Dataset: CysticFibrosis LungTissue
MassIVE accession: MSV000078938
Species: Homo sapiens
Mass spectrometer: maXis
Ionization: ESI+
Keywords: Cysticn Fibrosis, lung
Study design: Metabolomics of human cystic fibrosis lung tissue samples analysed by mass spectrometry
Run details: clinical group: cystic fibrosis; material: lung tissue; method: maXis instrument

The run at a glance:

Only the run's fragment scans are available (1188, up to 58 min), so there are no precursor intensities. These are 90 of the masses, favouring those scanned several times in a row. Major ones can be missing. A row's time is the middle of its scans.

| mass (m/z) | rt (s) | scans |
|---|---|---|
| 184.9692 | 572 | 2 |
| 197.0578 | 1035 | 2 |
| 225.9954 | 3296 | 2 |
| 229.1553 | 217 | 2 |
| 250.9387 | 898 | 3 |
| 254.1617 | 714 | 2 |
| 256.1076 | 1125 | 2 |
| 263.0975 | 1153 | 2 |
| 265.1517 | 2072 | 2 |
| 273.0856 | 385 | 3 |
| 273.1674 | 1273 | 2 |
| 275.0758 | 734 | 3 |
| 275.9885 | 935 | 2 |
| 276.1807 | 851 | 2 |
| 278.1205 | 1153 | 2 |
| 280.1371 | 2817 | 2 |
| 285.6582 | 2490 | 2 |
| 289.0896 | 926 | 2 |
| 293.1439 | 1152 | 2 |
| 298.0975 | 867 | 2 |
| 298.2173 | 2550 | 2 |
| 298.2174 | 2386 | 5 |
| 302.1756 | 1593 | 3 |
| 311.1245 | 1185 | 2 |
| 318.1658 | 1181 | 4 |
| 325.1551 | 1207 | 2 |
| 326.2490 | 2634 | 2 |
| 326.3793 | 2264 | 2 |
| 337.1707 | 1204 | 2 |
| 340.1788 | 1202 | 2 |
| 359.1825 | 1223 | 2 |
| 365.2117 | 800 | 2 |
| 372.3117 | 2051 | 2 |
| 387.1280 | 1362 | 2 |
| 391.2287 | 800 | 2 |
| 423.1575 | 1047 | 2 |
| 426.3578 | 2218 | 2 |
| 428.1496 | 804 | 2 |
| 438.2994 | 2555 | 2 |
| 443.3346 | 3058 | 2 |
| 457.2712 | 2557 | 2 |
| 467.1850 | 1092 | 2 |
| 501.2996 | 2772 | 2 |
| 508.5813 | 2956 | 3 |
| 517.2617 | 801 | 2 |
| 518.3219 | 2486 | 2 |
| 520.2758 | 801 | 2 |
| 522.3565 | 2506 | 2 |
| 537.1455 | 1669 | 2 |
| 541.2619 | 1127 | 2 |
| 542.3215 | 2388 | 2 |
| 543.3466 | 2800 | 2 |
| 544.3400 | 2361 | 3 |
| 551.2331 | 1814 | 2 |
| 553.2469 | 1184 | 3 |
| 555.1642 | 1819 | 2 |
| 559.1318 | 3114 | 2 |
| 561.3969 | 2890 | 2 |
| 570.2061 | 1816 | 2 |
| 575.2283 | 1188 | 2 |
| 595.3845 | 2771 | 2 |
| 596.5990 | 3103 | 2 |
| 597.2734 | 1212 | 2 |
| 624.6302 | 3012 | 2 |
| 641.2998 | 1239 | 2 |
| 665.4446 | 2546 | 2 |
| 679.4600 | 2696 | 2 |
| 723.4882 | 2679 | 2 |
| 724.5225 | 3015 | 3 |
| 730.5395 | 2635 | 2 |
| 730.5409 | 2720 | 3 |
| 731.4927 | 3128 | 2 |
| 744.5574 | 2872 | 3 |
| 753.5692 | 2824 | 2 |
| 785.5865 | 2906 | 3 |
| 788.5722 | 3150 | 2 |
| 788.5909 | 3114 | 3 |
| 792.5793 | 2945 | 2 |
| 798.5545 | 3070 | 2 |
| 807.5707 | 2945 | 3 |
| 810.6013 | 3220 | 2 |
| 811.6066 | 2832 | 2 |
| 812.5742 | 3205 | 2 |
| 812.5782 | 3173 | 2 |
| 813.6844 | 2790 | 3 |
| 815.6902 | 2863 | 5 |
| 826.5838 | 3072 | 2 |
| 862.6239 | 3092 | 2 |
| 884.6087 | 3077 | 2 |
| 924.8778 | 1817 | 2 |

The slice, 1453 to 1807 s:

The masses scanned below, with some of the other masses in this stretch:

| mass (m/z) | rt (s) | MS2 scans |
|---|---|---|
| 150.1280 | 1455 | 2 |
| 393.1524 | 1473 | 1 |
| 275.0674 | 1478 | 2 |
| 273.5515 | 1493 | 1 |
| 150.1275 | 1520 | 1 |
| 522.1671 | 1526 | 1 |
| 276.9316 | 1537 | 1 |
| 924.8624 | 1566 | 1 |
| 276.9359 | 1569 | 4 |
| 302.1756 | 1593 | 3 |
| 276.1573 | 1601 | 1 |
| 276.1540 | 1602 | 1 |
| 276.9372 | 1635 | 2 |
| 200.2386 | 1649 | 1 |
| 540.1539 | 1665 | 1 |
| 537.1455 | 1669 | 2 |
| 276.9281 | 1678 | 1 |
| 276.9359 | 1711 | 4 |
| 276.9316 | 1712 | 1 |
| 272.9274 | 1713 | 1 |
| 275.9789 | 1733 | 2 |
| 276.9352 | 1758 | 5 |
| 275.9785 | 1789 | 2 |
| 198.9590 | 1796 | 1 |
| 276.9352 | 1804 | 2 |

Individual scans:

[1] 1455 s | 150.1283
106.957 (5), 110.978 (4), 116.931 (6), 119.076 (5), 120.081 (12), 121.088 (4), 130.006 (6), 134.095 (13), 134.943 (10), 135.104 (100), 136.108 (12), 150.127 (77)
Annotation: Peaks explained: 134.095 C9H12N+, 120.081 C8H10N+. Ion formula probably C10H16N+.

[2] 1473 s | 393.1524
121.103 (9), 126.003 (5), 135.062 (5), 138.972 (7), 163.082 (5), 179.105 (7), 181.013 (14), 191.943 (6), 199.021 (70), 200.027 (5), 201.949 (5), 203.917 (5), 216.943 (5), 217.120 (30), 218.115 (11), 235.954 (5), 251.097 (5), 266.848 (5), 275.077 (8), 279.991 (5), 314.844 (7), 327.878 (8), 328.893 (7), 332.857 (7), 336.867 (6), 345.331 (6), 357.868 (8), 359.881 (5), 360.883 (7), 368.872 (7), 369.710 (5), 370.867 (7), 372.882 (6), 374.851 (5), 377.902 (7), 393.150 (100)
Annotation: Losses from the precursor: C6H8O6 to 217.120. Fragment formulas: 199.021 C6H8NaO6+, 121.103 C9H13+. Ion formula probably C18H26NaO8+.

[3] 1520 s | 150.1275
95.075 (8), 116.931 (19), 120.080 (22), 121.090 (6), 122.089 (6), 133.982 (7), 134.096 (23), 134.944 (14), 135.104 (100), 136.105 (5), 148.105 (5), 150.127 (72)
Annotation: Assigned ions: 134.096 C9H12N+, 120.080 C8H10N+. Ion formula probably C10H16N+.

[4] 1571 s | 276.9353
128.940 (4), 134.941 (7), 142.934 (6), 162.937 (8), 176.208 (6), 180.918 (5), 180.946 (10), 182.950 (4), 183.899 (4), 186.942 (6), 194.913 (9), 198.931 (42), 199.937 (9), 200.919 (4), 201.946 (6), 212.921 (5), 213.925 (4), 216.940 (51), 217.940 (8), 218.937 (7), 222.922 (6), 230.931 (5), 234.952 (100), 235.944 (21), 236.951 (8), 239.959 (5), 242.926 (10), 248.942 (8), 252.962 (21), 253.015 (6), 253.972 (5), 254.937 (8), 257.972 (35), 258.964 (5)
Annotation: Reads as inorganic or metal-containing ion.

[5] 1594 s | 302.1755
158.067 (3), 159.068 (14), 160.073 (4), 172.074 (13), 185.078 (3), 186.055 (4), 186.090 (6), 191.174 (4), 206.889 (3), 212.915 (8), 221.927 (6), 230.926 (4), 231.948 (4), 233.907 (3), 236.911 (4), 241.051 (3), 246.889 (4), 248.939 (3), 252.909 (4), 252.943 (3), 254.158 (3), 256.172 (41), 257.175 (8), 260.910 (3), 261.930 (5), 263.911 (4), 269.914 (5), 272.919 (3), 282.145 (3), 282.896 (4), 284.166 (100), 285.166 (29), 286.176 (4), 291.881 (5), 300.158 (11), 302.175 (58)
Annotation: Assigned ions: 284.166 C18H22NO2+, 256.172 C17H22NO+, 172.074 C11H10NO+. Ion C18H24NO3+, likely [M+H]+ of C18H23NO3; structure open.

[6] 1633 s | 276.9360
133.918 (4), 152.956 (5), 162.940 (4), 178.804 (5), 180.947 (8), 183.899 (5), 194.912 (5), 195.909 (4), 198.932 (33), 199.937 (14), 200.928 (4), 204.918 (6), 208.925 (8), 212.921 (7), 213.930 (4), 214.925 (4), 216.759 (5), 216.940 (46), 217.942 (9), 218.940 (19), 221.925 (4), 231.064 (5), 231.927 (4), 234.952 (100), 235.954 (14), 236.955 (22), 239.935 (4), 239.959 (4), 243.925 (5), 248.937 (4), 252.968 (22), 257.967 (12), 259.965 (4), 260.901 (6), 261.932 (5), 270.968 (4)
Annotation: Reads as inorganic or metal-containing ion.

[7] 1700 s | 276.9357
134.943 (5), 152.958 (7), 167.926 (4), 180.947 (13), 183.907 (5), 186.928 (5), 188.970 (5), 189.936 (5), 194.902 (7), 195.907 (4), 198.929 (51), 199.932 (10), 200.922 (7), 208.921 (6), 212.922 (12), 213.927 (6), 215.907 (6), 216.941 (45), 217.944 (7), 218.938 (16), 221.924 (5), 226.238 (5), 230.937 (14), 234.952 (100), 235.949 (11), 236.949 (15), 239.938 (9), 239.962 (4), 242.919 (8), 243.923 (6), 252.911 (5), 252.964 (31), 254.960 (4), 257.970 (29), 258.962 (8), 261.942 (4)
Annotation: Reads as inorganic or metal-containing ion.

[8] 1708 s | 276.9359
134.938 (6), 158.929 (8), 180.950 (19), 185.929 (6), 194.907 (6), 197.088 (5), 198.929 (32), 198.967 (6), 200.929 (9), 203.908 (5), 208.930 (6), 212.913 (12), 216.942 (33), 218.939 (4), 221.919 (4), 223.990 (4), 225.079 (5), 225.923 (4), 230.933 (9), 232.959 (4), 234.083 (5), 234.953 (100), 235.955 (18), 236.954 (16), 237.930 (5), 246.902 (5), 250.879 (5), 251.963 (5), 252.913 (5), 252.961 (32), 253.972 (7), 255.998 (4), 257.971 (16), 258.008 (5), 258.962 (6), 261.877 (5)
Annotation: Reads as inorganic or metal-containing ion.

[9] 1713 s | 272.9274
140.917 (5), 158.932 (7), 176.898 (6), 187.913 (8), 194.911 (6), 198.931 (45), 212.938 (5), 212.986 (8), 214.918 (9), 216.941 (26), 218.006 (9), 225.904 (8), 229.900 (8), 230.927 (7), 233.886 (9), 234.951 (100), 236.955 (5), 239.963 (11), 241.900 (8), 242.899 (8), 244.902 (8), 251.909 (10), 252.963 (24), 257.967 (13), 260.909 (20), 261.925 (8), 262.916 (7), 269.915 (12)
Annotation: Reads as inorganic or metal-containing ion.

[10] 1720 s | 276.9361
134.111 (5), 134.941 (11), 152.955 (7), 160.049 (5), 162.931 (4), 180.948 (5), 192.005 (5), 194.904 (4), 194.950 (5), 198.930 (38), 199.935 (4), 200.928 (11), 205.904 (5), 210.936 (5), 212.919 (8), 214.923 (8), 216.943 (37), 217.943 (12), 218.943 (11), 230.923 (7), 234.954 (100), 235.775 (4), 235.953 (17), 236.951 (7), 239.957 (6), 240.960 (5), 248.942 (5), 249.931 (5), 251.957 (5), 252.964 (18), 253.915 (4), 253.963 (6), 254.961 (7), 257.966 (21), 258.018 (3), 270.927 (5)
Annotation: Reads as inorganic or metal-containing ion.

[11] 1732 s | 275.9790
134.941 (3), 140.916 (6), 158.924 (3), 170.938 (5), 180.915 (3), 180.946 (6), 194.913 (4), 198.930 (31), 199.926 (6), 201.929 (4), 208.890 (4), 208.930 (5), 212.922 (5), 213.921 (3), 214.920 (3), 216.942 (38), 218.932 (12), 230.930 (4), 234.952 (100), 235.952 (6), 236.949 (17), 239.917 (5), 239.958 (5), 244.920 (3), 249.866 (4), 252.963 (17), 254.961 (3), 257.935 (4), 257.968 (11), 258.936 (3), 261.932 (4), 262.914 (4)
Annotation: Reads as inorganic or metal-containing ion.

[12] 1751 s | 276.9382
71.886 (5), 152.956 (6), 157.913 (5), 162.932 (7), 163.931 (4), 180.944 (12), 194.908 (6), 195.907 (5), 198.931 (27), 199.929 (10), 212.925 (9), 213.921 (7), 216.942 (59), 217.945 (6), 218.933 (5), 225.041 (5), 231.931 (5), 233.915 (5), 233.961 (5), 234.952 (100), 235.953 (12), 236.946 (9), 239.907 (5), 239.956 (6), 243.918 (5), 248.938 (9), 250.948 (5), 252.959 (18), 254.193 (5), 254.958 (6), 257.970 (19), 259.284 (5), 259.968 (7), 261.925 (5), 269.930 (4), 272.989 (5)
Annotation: Reads as inorganic or metal-containing ion.

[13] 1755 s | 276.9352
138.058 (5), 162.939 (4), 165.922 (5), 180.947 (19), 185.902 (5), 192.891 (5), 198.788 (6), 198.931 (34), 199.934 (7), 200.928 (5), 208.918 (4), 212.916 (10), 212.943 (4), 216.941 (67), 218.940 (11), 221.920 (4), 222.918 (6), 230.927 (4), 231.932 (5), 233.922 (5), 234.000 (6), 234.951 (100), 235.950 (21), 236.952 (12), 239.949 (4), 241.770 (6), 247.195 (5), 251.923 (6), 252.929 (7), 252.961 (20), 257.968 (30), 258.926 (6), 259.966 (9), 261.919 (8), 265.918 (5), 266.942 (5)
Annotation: Reads as inorganic or metal-containing ion.

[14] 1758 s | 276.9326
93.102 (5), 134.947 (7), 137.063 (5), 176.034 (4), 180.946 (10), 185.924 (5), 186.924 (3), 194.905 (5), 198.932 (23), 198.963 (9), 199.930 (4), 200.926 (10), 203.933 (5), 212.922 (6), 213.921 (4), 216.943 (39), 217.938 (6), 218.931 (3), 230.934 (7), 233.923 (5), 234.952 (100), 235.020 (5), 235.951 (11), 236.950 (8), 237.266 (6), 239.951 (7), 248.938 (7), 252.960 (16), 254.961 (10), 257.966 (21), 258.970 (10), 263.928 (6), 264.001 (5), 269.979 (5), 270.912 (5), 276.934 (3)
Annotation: Reads as inorganic or metal-containing ion.

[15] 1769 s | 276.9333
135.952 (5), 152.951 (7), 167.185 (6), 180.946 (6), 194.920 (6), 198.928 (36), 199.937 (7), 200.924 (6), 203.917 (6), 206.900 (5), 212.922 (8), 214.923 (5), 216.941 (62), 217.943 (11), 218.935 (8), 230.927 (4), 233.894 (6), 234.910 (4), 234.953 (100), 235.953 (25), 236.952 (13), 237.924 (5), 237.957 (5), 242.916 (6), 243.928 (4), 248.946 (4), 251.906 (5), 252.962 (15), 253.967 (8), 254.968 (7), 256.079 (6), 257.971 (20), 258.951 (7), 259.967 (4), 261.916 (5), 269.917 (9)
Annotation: Reads as inorganic or metal-containing ion.

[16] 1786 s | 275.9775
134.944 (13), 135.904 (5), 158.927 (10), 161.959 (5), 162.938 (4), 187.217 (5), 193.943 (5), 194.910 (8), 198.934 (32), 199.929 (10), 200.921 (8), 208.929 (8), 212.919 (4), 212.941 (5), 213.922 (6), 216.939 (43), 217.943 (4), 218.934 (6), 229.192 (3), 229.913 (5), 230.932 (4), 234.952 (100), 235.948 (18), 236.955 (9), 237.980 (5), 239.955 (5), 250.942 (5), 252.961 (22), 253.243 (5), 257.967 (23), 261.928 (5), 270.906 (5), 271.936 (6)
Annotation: Reads as inorganic or metal-containing ion.

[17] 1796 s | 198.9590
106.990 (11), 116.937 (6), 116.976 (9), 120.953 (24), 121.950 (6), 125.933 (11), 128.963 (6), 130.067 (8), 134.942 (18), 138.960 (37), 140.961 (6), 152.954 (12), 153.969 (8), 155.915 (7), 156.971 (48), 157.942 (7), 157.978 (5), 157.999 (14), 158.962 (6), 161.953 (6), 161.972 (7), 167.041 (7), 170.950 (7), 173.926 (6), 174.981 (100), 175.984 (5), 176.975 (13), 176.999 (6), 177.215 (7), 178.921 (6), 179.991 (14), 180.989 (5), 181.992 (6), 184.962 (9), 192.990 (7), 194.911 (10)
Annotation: Reads as inorganic or metal-containing ion.

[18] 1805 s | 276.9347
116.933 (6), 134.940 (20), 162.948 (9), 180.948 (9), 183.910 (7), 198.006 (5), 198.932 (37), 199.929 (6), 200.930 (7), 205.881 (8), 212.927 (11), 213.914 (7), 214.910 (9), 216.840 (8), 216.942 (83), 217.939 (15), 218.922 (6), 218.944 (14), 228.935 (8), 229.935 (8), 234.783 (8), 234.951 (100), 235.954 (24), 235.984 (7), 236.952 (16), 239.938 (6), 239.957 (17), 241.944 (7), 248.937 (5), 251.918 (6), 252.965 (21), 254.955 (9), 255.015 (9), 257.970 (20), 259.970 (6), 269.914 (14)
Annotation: Reads as inorganic or metal-containing ion.

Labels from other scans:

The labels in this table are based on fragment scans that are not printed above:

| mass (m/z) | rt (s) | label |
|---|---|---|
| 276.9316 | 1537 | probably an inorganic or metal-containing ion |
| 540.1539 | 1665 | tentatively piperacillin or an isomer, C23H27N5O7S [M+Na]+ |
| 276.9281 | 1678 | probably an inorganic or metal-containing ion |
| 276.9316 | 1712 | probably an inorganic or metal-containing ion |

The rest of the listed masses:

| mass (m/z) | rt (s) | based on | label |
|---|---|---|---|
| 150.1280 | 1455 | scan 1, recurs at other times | tentatively C10H16N+ (perhaps background, or a peak's tail) |
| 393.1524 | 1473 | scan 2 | tentatively C18H26NaO8+ |
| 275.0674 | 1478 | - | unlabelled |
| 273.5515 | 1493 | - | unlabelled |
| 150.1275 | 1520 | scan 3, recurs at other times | tentatively C10H16N+ (perhaps background, or a peak's tail) |
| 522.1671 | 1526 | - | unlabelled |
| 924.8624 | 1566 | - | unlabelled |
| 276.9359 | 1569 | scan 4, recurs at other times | probably an inorganic or metal-containing ion (perhaps background, or a peak's tail) |
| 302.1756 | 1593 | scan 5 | probably C18H23NO3 [M+H]+ |
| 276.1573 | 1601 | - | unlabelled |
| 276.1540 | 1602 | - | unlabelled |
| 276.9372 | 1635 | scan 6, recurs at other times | probably an inorganic or metal-containing ion (perhaps background, or a peak's tail) |
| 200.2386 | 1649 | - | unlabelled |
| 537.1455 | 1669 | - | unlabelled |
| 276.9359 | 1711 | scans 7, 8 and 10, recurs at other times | probably an inorganic or metal-containing ion (perhaps background, or a peak's tail) |
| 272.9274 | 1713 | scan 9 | probably an inorganic or metal-containing ion |
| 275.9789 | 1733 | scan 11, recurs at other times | probably an inorganic or metal-containing ion (perhaps background, or a peak's tail) |
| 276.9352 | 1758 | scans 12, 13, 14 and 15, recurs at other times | probably an inorganic or metal-containing ion (perhaps background, or a peak's tail) |
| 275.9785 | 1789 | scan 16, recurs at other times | probably an inorganic or metal-containing ion (perhaps background, or a peak's tail) |
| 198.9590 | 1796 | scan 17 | probably an inorganic or metal-containing ion |
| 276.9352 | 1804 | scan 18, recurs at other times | probably an inorganic or metal-containing ion (perhaps background, or a peak's tail) |